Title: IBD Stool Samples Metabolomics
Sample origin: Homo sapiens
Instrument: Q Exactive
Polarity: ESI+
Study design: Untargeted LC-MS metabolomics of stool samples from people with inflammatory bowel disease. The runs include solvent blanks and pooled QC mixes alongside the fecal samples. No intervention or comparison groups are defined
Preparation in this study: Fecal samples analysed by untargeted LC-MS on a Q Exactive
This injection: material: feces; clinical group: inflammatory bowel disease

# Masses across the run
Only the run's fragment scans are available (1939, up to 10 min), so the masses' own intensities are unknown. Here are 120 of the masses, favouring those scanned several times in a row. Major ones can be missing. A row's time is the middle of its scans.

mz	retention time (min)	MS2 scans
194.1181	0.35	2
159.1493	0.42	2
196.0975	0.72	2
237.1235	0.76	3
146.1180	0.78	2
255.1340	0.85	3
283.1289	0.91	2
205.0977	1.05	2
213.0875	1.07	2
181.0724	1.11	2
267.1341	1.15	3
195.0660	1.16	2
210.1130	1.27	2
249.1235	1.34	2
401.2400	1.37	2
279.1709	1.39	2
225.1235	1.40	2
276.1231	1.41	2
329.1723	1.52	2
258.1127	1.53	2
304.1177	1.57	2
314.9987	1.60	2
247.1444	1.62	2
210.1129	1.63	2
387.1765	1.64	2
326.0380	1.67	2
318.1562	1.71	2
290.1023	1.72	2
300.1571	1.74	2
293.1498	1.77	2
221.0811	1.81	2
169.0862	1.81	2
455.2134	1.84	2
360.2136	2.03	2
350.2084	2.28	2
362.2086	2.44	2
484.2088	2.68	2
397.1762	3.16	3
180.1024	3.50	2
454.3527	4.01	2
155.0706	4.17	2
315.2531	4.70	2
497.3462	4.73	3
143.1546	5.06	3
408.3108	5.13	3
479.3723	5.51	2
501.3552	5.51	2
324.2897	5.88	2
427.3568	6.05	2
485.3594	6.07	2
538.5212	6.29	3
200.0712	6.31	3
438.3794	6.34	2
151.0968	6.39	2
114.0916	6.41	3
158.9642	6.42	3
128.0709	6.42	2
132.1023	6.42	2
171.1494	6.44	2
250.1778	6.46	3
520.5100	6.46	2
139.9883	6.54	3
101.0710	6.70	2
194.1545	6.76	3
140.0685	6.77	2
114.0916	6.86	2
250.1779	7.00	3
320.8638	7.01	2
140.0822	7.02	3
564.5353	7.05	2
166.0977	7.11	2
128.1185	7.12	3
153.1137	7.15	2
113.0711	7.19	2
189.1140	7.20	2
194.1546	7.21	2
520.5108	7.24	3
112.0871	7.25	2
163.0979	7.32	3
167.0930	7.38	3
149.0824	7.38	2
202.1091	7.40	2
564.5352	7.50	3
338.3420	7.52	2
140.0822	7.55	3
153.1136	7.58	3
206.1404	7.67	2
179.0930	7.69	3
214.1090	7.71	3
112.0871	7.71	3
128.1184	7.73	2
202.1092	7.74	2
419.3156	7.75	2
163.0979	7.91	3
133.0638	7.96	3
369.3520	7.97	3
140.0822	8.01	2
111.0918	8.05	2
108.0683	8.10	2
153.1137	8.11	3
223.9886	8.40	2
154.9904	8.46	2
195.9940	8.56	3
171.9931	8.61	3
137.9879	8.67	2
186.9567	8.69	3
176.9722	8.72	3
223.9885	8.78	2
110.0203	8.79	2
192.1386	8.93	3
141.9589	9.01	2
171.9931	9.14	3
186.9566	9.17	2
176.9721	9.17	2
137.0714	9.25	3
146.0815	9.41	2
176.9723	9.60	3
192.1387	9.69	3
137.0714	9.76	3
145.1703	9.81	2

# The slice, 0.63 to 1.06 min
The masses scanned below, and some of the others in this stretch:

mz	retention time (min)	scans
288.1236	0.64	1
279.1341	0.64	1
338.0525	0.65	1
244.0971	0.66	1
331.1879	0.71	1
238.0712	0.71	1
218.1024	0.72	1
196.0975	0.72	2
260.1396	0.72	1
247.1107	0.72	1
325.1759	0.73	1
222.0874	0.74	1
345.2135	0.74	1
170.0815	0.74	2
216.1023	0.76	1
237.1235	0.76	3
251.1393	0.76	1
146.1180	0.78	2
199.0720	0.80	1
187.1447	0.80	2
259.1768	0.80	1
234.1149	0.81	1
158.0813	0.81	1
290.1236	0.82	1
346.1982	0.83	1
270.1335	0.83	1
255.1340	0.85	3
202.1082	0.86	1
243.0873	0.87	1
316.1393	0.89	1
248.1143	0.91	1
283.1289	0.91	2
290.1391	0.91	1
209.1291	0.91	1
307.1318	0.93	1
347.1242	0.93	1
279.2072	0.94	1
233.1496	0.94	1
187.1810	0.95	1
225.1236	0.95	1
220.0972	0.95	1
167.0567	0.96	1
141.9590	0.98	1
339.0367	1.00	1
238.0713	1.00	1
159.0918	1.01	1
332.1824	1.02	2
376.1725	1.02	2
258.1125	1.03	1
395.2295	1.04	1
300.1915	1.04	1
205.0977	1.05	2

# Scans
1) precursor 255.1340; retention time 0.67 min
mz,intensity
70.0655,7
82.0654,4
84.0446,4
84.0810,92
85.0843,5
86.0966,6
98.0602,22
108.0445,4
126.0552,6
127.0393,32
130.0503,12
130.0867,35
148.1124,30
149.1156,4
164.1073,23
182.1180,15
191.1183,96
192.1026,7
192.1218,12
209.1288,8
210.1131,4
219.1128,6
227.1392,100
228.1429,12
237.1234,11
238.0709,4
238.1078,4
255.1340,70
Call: Ion formula C12H19N2O4+; adduct and structure open. Confidence 0.96. Class: Carboxylic acids and derivatives.
Fragment ions: 70.0655: C4H8N+ | 82.0654: C5H8N+ | 84.0810: C5H10N+ | 86.0966: C5H12N+ | 98.0602: C5H8NO+ | 126.0552: C6H8NO2+ | 127.0393: C6H7O3+ | 130.0503: C5H8NO3+ | 130.0867: C6H12NO2+ | 148.1124: C10H14N+ | 164.1073: C10H14NO+ (loss of C2H5NO3) | 182.1180: C10H16NO2+ (loss of C2H3NO2) | 191.1183: C11H15N2O+ (loss of CH2O2 + H2O) | 192.1026: C11H14NO2+ (loss of CH5NO2) | 209.1288: C11H17N2O2+ (loss of CH2O2) | 219.1128: C12H15N2O2+ (loss of 2 H2O) | 227.1392: C11H19N2O3+ (loss of CO) | 237.1234: C12H17N2O3+ (loss of H2O) | 255.1340: C12H19N2O4+ (precursor)

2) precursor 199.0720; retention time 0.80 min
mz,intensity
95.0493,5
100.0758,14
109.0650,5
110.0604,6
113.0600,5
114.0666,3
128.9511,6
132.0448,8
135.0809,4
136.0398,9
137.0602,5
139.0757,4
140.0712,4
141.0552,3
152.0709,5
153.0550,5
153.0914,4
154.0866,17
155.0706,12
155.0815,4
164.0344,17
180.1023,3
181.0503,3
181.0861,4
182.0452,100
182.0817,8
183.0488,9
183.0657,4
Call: Tentative composition C8H11N2O4+. Confidence 0.82.
Fragment ions: 95.0493: C6H7O+ | 100.0758: C5H10NO+ (loss of C3HNO3) | 109.0650: C7H9O+ (loss of CH2N2O3) | 110.0604: C6H8NO+ (loss of C2H3NO3) | 113.0600: C6H9O2+ (loss of C2H2N2O2) | 136.0398: C7H6NO2+ (loss of CH5NO2) | 155.0815: C7H11N2O2+ (loss of CO2) | 164.0344: C8H6NO3+ (loss of H2O + NH3) | 182.0452: C8H8NO4+ (loss of NH3)

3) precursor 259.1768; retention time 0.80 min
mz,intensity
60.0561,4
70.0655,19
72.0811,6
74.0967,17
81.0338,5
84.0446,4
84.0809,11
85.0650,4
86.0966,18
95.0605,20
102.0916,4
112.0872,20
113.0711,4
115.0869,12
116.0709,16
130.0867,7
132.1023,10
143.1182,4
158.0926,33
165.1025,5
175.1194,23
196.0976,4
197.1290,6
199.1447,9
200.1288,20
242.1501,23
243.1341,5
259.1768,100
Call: C11H23N4O3+; most likely C11H22N4O3 as [M+H]+. No structure assigned. Confidence 0.97. Class: Carboxylic acids and derivatives.
Fragment ions: 70.0655: C4H8N+ | 72.0811: C4H10N+ | 74.0967: C4H12N+ | 81.0338: C5H5O+ | 84.0446: C4H6NO+ | 84.0809: C5H10N+ | 85.0650: C5H9O+ | 86.0966: C5H12N+ | 95.0605: C5H7N2+ | 102.0916: C5H12NO+ | 112.0872: C5H10N3+ | 113.0711: C5H9N2O+ | 115.0869: C5H11N2O+ | 116.0709: C5H10NO2+ | 130.0867: C6H12NO2+ | 132.1023: C6H14NO2+ | 143.1182: C7H15N2O+ | 158.0926: C6H12N3O2+ | 165.1025: C9H13N2O+ | 175.1194: C6H15N4O2+ (loss of C5H8O) | 197.1290: C10H17N2O2+ (loss of CH6N2O) | 199.1447: C10H19N2O2+ (loss of CH4N2O) | 200.1288: C10H18NO3+ (loss of CH5N3) | 242.1501: C11H20N3O3+ (loss of NH3) | 259.1768: C11H23N4O3+ (precursor)

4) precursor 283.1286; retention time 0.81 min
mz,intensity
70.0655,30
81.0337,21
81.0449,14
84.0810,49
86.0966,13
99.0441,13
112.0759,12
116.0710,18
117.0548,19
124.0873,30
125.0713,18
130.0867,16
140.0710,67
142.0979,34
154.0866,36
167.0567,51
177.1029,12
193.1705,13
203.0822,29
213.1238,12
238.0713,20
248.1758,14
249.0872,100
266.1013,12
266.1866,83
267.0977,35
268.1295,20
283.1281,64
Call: Tentative composition C13H19N2O5+. A better scan would help confirm this. Confidence 0.69.
Fragment ions: 70.0655: C4H8N+ | 81.0337: C5H5O+ | 81.0449: C4H5N2+ | 84.0810: C5H10N+ | 86.0966: C5H12N+ | 99.0441: C5H7O2+ | 112.0759: C6H10NO+ | 116.0710: C5H10NO2+ | 117.0548: C5H9O3+ | 125.0713: C6H9N2O+ | 130.0867: C6H12NO2+ | 140.0710: C7H10NO2+ | 154.0866: C8H12NO2+ | 177.1029: C10H13N2O+ | 203.0822: C11H11N2O2+ | 213.1238: C10H17N2O3+ (loss of C3H2O2) | 238.0713: C11H12NO5+ (loss of C2H7N) | 249.0872: C12H13N2O4+ | 267.0977: C12H15N2O5+ (loss of CH4) | 283.1281: C13H19N2O5+ (precursor)

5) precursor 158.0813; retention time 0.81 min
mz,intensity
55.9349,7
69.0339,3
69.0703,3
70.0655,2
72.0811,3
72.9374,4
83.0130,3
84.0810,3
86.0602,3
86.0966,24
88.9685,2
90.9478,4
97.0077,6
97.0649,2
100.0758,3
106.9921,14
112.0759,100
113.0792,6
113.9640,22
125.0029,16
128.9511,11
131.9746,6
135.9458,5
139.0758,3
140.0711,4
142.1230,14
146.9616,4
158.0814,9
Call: C7H12NO3+; most likely C7H11NO3 as [M+H]+. No structure assigned. Confidence 0.92.
Fragment ions: 86.0966: C5H12N+ (loss of C2O3) | 112.0759: C6H10NO+ (loss of CH2O2) | 158.0814: C7H12NO3+ (precursor)

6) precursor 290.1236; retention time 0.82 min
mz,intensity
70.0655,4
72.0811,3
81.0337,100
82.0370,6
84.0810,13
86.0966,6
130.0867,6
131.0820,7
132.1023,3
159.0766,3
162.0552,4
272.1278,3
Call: C12H20NO7+; most likely C12H16O7 as [M+NH4]+. No structure assigned. Confidence 0.72.
Fragment ions: 81.0337: C5H5O+ | 162.0552: C9H8NO2+

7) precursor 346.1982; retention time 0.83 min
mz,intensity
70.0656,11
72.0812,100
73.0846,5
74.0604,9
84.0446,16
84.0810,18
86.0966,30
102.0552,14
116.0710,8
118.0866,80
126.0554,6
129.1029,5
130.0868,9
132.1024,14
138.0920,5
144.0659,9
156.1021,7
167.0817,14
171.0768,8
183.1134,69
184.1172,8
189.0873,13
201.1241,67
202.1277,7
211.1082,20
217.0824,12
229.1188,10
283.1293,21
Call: [M+H]+ of C15H27N3O6; a weak lead is Glu-Val-Val, CC(C)C(NC(=O)C(NC(=O)C(N)CCC(=O)O)C(C)C)C(=O)O or something close to it. Confidence 0.60. Class: Polypeptides.
Fragment ions: 70.0656: C4H8N+ | 72.0812: C4H10N+ | 74.0604: C3H8NO+ | 84.0446: C4H6NO+ | 84.0810: C5H10N+ | 86.0966: C5H12N+ | 102.0552: C4H8NO2+ | 116.0710: C5H10NO2+ | 118.0866: C5H12NO2+ | 126.0554: C6H8NO2+ | 129.1029: C6H13N2O+ | 130.0868: C6H12NO2+ | 132.1024: C6H14NO2+ | 138.0920: C8H12NO+ | 144.0659: C6H10NO3+ | 156.1021: C8H14NO2+ | 167.0817: C8H11N2O2+ | 171.0768: C7H11N2O3+ | 183.1134: C9H15N2O2+ | 189.0873: C7H13N2O4+ | 201.1241: C9H17N2O3+ | 211.1082: C10H15N2O3+ | 217.0824: C8H13N2O5+ | 229.1188: C10H17N2O4+ | 283.1293: C13H19N2O5+

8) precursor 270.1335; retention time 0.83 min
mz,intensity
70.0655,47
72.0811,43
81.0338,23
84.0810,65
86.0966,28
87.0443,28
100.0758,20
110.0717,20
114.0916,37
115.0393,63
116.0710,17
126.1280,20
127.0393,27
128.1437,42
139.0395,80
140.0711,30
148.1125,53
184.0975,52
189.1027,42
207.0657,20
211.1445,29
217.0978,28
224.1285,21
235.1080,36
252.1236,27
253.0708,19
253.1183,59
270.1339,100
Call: Tentative composition C13H20NO5+. Confidence 0.63.
Fragment ions: 70.0655: C4H8N+ | 72.0811: C4H10N+ | 81.0338: C5H5O+ | 84.0810: C5H10N+ | 86.0966: C5H12N+ | 87.0443: C4H7O2+ | 100.0758: C5H10NO+ | 114.0916: C6H12NO+ | 115.0393: C5H7O3+ | 116.0710: C5H10NO2+ | 126.1280: C8H16N+ | 127.0393: C6H7O3+ | 139.0395: C7H7O3+ | 140.0711: C7H10NO2+ | 148.1125: C10H14N+ | 184.0975: C9H14NO3+ (loss of C4H6O2) | 207.0657: C11H11O4+ | 224.1285: C12H18NO3+ (loss of CH2O2) | 252.1236: C13H18NO4+ (loss of H2O) | 270.1339: C13H20NO5+ (precursor)

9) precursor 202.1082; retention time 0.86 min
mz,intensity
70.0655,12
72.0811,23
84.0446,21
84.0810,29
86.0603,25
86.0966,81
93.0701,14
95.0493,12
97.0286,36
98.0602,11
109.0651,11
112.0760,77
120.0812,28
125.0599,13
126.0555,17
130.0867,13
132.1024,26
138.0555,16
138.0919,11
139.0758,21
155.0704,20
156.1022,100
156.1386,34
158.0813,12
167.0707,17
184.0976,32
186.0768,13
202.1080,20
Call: Ion formula C9H16NO4+; adduct and structure open. Confidence 0.91. Class: Carboxylic acids and derivatives.
Fragment ions: 70.0655: C4H8N+ | 72.0811: C4H10N+ | 84.0446: C4H6NO+ | 84.0810: C5H10N+ | 86.0603: C4H8NO+ | 86.0966: C5H12N+ | 93.0701: C7H9+ | 95.0493: C6H7O+ | 97.0286: C5H5O2+ | 98.0602: C5H8NO+ | 109.0651: C7H9O+ (loss of C2H7NO3) | 112.0760: C6H10NO+ (loss of C3H6O3) | 120.0812: C8H10N+ | 125.0599: C7H9O2+ (loss of C2H7NO2) | 126.0555: C6H8NO2+ (loss of C3H8O2) | 130.0867: C6H12NO2+ (loss of C3H4O2) | 132.1024: C6H14NO2+ (loss of C3H2O2) | 138.0555: C7H8NO2+ | 138.0919: C8H12NO+ (loss of CH2O2 + H2O) | 139.0758: C8H11O2+ (loss of CH5NO2) | 155.0704: C8H11O3+ (loss of CH5NO) | 156.1022: C8H14NO2+ (loss of CH2O2) | 158.0813: C7H12NO3+ (loss of C2H4O) | 167.0707: C9H11O3+ (loss of H2O + NH3) | 184.0976: C9H14NO3+ (loss of H2O) | 186.0768: C8H12NO4+ (loss of CH4) | 202.1080: C9H16NO4+ (precursor)

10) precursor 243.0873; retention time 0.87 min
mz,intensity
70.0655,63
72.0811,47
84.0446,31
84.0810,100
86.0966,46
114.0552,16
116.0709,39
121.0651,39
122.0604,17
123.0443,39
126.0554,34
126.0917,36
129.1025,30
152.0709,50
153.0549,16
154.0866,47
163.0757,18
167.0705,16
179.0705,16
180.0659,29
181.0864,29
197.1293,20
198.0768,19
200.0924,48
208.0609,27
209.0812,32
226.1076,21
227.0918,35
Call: Neutral losses: CH2O2 + H2O to 179.0705. Low-mass fragments fit 153.0549 C8H9O3+, 152.0709 C8H10NO2+, 126.0554 C6H8NO2+, 123.0443 C7H7O2+, 122.0604 C7H8NO+, 121.0651 C8H9O+, 114.0552 C5H8NO2+, 84.0810 C5H10N+, 84.0446 C4H6NO+, 72.0811 C4H10N+, 70.0655 C4H8N+. Formula: undetermined. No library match.

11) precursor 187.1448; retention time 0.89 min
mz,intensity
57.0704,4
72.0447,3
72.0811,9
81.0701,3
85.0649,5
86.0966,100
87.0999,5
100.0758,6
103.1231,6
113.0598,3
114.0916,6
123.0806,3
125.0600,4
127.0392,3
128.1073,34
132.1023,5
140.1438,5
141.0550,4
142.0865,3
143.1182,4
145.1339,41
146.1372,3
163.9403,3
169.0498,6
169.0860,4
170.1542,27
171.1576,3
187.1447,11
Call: Tentative: N-(5-acetamidopentyl)acetamide (C9H18N2O2, [M+H]+), CC(=O)NCCCCCNC(C)=O, or a close isomer. Compound class: Carboxylic acids and derivatives.
Fragment ions: 72.0447: C3H6NO+ | 86.0966: C5H12N+ | 103.1231: C5H15N2+ (loss of C4H4O2) | 114.0916: C6H12NO+ (loss of C3H7NO) | 128.1073: C7H14NO+ (loss of C2H5NO) | 145.1339: C7H17N2O+ (loss of C2H2O) | 187.1447: C9H19N2O2+ (precursor)

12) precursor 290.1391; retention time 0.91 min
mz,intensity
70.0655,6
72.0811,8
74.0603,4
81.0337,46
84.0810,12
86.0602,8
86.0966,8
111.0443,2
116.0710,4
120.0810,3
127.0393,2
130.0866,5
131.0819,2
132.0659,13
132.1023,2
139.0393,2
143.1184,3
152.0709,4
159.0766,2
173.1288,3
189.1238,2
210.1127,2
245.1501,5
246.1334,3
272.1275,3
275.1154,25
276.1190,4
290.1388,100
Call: Tentative composition C16H20NO4+. Confidence 0.81.
Fragment ions: 70.0655: C4H8N+ | 72.0811: C4H10N+ | 74.0603: C3H8NO+ | 81.0337: C5H5O+ | 84.0810: C5H10N+ | 86.0602: C4H8NO+ | 86.0966: C5H12N+ | 111.0443: C6H7O2+ | 116.0710: C5H10NO2+ | 120.0810: C8H10N+ | 127.0393: C6H7O3+ | 130.0866: C6H12NO2+ | 132.0659: C5H10NO3+ | 132.1023: C6H14NO2+ | 139.0393: C7H7O3+ | 152.0709: C8H10NO2+ | 210.1127: C11H16NO3+ (loss of C5H4O) | 272.1275: C16H18NO3+ (loss of H2O) | 275.1154: C15H17NO4+• | 290.1388: C16H20NO4+ (precursor)

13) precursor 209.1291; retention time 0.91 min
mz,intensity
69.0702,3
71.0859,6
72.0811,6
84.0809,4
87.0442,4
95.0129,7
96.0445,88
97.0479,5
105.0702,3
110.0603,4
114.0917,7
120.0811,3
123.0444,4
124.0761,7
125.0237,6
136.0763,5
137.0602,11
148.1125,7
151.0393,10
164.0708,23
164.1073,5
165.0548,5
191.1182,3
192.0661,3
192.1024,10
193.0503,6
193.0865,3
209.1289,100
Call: Ion formula C11H17N2O2+; adduct and structure open. Possibly formed in the source. Confidence 0.98.
Fragment ions: 71.0859: C5H11+ | 72.0811: C4H10N+ | 84.0809: C5H10N+ | 87.0442: C4H7O2+ | 95.0129: C5H3O2+ | 96.0445: C5H6NO+ | 110.0603: C6H8NO+ (loss of C5H9NO) | 114.0917: C6H12NO+ (loss of C5H5NO) | 123.0444: C7H7O2+ (loss of C4H10N2) | 124.0761: C7H10NO+ (loss of C4H7NO) | 136.0763: C8H10NO+ (loss of C3H7NO) | 137.0602: C8H9O2+ (loss of C3H8N2) | 148.1125: C10H14N+ (loss of CH3NO2) | 164.0708: C9H10NO2+ (loss of C2H7N) | 164.1073: C10H14NO+ (loss of CH3NO) | 192.1024: C11H14NO2+ (loss of NH3) | 209.1289: C11H17N2O2+ (precursor)

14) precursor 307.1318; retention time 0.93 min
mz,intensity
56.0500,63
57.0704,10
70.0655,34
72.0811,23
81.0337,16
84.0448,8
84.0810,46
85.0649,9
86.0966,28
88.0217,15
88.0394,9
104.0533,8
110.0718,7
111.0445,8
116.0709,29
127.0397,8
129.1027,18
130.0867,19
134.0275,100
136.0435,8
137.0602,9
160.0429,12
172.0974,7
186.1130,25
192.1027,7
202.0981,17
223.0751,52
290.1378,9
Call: C12H22N2O5S, [M+H]+: C(=O)(CCCC)NC(CCSCC(N)C(=O)O)C(=O)O or an isomer (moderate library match).
Fragment ions: 56.0500: C3H6N+ | 57.0704: C4H9+ | 70.0655: C4H8N+ | 72.0811: C4H10N+ | 81.0337: C5H5O+ | 84.0810: C5H10N+ | 85.0649: C5H9O+ | 86.0966: C5H12N+ | 88.0217: C3H6NS+ | 88.0394: C3H6NO2+ | 104.0533: C4H10NS+ | 116.0709: C5H10NO2+ | 127.0397: C6H7O3+ | 129.1027: C6H13N2O+ | 130.0867: C6H12NO2+ | 134.0275: C4H8NO2S+ | 136.0435: C4H10NO2S+ | 160.0429: C6H10NO2S+ | 172.0974: C8H14NO3+ | 186.1130: C9H16NO3+ | 223.0751: C7H15N2O4S+ (loss of C5H8O)

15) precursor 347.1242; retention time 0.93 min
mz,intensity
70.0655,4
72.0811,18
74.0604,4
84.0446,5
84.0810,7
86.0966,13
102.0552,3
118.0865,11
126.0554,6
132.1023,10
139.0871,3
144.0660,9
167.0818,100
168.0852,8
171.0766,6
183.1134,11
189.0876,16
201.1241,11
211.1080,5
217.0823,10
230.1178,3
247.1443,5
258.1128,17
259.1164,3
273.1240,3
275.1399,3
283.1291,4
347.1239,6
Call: C17H19N2O6+; most likely C17H18N2O6 as [M+H]+. No structure assigned. Confidence 0.73.
Fragment ions: 72.0811: C4H10N+ | 84.0446: C4H6NO+ | 84.0810: C5H10N+ | 86.0966: C5H12N+ | 118.0865: C5H12NO2+ | 126.0554: C6H8NO2+ | 144.0660: C6H10NO3+ | 167.0818: C8H11N2O2+ | 171.0766: C7H11N2O3+ | 183.1134: C9H15N2O2+ | 189.0876: C7H13N2O4+ | 211.1080: C10H15N2O3+ | 217.0823: C8H13N2O5+ | 247.1443: C14H19N2O2+ (loss of C3O4) | 258.1128: C15H16NO3+ (loss of C2H3NO3) | 347.1239: C17H19N2O6+ (precursor)

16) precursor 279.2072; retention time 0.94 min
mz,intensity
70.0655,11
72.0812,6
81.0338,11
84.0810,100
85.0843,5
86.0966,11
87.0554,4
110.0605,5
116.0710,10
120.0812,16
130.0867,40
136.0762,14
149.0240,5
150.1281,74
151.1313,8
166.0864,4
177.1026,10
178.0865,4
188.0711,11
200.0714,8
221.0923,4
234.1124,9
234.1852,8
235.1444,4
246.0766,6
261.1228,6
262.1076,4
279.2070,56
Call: Ion formula C16H27N2O2+; adduct and structure open. Confidence 0.99. Class: Carboxylic acids and derivatives.
Fragment ions: 70.0655: C4H8N+ | 72.0812: C4H10N+ | 81.0338: C5H5O+ | 84.0810: C5H10N+ | 86.0966: C5H12N+ | 87.0554: C3H7N2O+ | 110.0605: C6H8NO+ | 116.0710: C5H10NO2+ | 120.0812: C8H10N+ | 130.0867: C6H12NO2+ | 136.0762: C8H10NO+ | 150.1281: C10H16N+ | 166.0864: C9H12NO2+ | 177.1026: C10H13N2O+ | 178.0865: C10H12NO2+ | 234.1852: C15H24NO+ (loss of CH3NO) | 235.1444: C13H19N2O2+ (loss of C3H8) | 279.2070: C16H27N2O2+ (precursor)

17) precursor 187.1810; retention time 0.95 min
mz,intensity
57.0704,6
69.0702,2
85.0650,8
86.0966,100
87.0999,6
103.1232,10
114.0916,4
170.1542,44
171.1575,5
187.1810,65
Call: C10H23N2O+; most likely C10H22N2O as [M+H]+. No structure assigned. Confidence 0.99.
Ranked candidates for C10H22N2O [M+H]+: C5:0 Cadaverine, CCCCC(=O)NCCCCCN (in silico), p=0.06 | N-(5-aminopentyl)-3-methylbutanamide, CC(C)CC(=O)NCCCCCN (in silico), p=0.05 | not listed, p=0.89
Fragment ions: 57.0704: C4H9+ | 85.0650: C5H9O+ | 86.0966: C5H12N+ | 103.1232: C5H15N2+ (loss of C5H8O) | 114.0916: C6H12NO+ (loss of C4H11N) | 170.1542: C10H20NO+ (loss of NH3) | 187.1810: C10H23N2O+ (precursor)

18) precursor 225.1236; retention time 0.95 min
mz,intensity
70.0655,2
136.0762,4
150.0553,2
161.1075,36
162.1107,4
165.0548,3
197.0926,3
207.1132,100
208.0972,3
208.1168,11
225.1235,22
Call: C11H17N2O3+; most likely C11H16N2O3 as [M+H]+. No structure assigned. Confidence 0.92.
Fragment ions: 161.1075: C10H13N2+ (loss of CH2O2 + H2O) | 207.1132: C11H15N2O2+ (loss of H2O) | 225.1235: C11H17N2O3+ (precursor)

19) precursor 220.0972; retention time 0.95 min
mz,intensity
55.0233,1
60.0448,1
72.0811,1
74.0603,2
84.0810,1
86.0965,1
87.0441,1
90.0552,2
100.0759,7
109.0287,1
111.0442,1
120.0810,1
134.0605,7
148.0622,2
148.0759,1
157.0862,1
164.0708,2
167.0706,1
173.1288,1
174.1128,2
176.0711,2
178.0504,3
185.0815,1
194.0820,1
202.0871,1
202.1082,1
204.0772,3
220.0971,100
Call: Ion formula C12H14NO3+; adduct and structure open. Confidence 0.98.
Fragment ions: 60.0448: C2H6NO+ | 72.0811: C4H10N+ | 74.0603: C3H8NO+ | 84.0810: C5H10N+ | 87.0441: C4H7O2+ | 90.0552: C3H8NO2+ | 100.0759: C5H10NO+ | 109.0287: C6H5O2+ | 111.0442: C6H7O2+ | 120.0810: C8H10N+ | 134.0605: C8H8NO+ (loss of C4H6O2) | 148.0759: C9H10NO+ (loss of C3H4O2) | 164.0708: C9H10NO2+ (loss of C3H4O) | 167.0706: C9H11O3+ (loss of C3H3N) | 176.0711: C10H10NO2+ (loss of C2H4O) | 178.0504: C9H8NO3+ (loss of C3H6) | 194.0820: C10H12NO3+ (loss of C2H2) | 202.0871: C12H12NO2+ (loss of H2O) | 220.0971: C12H14NO3+ (precursor)

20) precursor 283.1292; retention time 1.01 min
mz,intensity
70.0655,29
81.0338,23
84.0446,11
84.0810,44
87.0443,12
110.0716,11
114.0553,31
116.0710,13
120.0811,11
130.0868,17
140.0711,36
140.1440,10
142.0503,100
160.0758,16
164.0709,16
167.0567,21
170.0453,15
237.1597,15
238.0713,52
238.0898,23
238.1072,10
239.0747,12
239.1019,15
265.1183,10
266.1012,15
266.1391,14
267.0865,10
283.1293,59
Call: Ion formula C13H19N2O5+; adduct and structure open. Confidence 0.92.
Fragment ions: 70.0655: C4H8N+ | 81.0338: C5H5O+ | 84.0446: C4H6NO+ | 84.0810: C5H10N+ | 87.0443: C4H7O2+ | 114.0553: C5H8NO2+ | 116.0710: C5H10NO2+ | 120.0811: C8H10N+ | 130.0868: C6H12NO2+ | 140.0711: C7H10NO2+ | 142.0503: C6H8NO3+ | 160.0758: C10H10NO+ | 164.0709: C9H10NO2+ | 170.0453: C7H8NO4+ | 238.0713: C11H12NO5+ (loss of C2H7N) | 238.1072: C12H16NO4+ (loss of CH3NO) | 265.1183: C13H17N2O4+ (loss of H2O) | 283.1293: C13H19N2O5+ (precursor)

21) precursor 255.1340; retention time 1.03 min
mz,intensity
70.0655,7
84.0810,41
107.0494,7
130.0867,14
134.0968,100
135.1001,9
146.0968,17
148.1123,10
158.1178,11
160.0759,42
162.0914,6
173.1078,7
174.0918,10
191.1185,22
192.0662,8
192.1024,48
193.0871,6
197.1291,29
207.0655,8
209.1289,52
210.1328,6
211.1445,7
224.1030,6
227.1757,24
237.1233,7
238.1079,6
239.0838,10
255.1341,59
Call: Ion formula C12H19N2O4+; adduct and structure open. Confidence 0.99.
Fragment ions: 70.0655: C4H8N+ | 84.0810: C5H10N+ | 107.0494: C7H7O+ | 130.0867: C6H12NO2+ | 134.0968: C9H12N+ | 146.0968: C10H12N+ | 148.1123: C10H14N+ | 158.1178: C8H16NO2+ (loss of C4H3NO2) | 160.0759: C10H10NO+ | 162.0914: C10H12NO+ (loss of C2H7NO3) | 173.1078: C11H13N2+ | 174.0918: C11H12NO+ | 191.1185: C11H15N2O+ (loss of CH2O2 + H2O) | 192.0662: C10H10NO3+ | 192.1024: C11H14NO2+ (loss of CH5NO2) | 193.0871: C11H13O3+ (loss of CH6N2O) | 197.1291: C10H17N2O2+ (loss of C2H2O2) | 209.1289: C11H17N2O2+ (loss of CH2O2) | 211.1445: C11H19N2O2+ (loss of CO2) | 237.1233: C12H17N2O3+ (loss of H2O) | 238.1079: C12H16NO4+ (loss of NH3) | 255.1341: C12H19N2O4+ (precursor)

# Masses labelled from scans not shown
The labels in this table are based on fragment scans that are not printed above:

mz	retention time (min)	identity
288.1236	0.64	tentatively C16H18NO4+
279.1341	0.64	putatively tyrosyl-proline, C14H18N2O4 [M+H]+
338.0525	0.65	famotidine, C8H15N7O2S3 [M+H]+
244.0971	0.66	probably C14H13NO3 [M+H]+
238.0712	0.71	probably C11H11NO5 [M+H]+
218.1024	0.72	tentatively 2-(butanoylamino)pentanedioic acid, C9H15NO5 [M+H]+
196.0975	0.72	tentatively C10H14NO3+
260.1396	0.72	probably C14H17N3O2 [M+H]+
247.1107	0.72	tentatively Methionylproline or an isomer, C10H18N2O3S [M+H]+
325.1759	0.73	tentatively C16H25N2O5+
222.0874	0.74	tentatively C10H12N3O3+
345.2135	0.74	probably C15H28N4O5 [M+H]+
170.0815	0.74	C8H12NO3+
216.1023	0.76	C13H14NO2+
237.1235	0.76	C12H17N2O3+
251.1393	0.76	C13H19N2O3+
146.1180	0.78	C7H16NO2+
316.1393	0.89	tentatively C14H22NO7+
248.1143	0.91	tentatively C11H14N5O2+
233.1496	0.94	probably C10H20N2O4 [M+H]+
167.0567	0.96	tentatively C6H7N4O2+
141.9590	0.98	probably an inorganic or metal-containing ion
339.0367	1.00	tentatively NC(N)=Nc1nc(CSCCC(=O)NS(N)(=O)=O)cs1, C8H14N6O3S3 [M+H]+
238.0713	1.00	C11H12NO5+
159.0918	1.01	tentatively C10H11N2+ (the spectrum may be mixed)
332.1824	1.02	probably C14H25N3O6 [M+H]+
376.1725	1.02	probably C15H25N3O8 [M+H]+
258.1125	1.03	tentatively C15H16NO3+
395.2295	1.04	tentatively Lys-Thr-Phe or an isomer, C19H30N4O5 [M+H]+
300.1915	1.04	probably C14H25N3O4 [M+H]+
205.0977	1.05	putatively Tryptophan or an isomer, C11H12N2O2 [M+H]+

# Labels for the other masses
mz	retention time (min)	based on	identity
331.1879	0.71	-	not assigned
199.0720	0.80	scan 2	tentatively C8H11N2O4+
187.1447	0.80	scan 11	tentatively N-(5-acetamidopentyl)acetamide or an isomer, C9H18N2O2 [M+H]+
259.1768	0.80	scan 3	probably C11H22N4O3 [M+H]+
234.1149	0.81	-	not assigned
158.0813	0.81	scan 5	probably C7H11NO3 [M+H]+
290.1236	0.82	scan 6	probably C12H16O7 [M+NH4]+
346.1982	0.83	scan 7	tentatively Glu-Val-Val or an isomer, C15H27N3O6 [M+H]+
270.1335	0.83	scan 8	tentatively C13H20NO5+
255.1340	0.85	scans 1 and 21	C12H19N2O4+
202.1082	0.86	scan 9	C9H16NO4+
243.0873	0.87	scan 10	not assigned
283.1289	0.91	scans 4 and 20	tentatively C13H19N2O5+
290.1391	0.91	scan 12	tentatively C16H20NO4+
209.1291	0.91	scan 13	C11H17N2O2+
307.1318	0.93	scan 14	tentatively CCCCC(=O)NC(CCSCC(N)C(=O)O)C(=O)O or an isomer, C12H22N2O5S [M+H]+
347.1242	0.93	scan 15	probably C17H18N2O6 [M+H]+
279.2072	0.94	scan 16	C16H27N2O2+
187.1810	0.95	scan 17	probably C10H22N2O [M+H]+
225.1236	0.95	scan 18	probably C11H16N2O3 [M+H]+
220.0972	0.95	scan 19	C12H14NO3+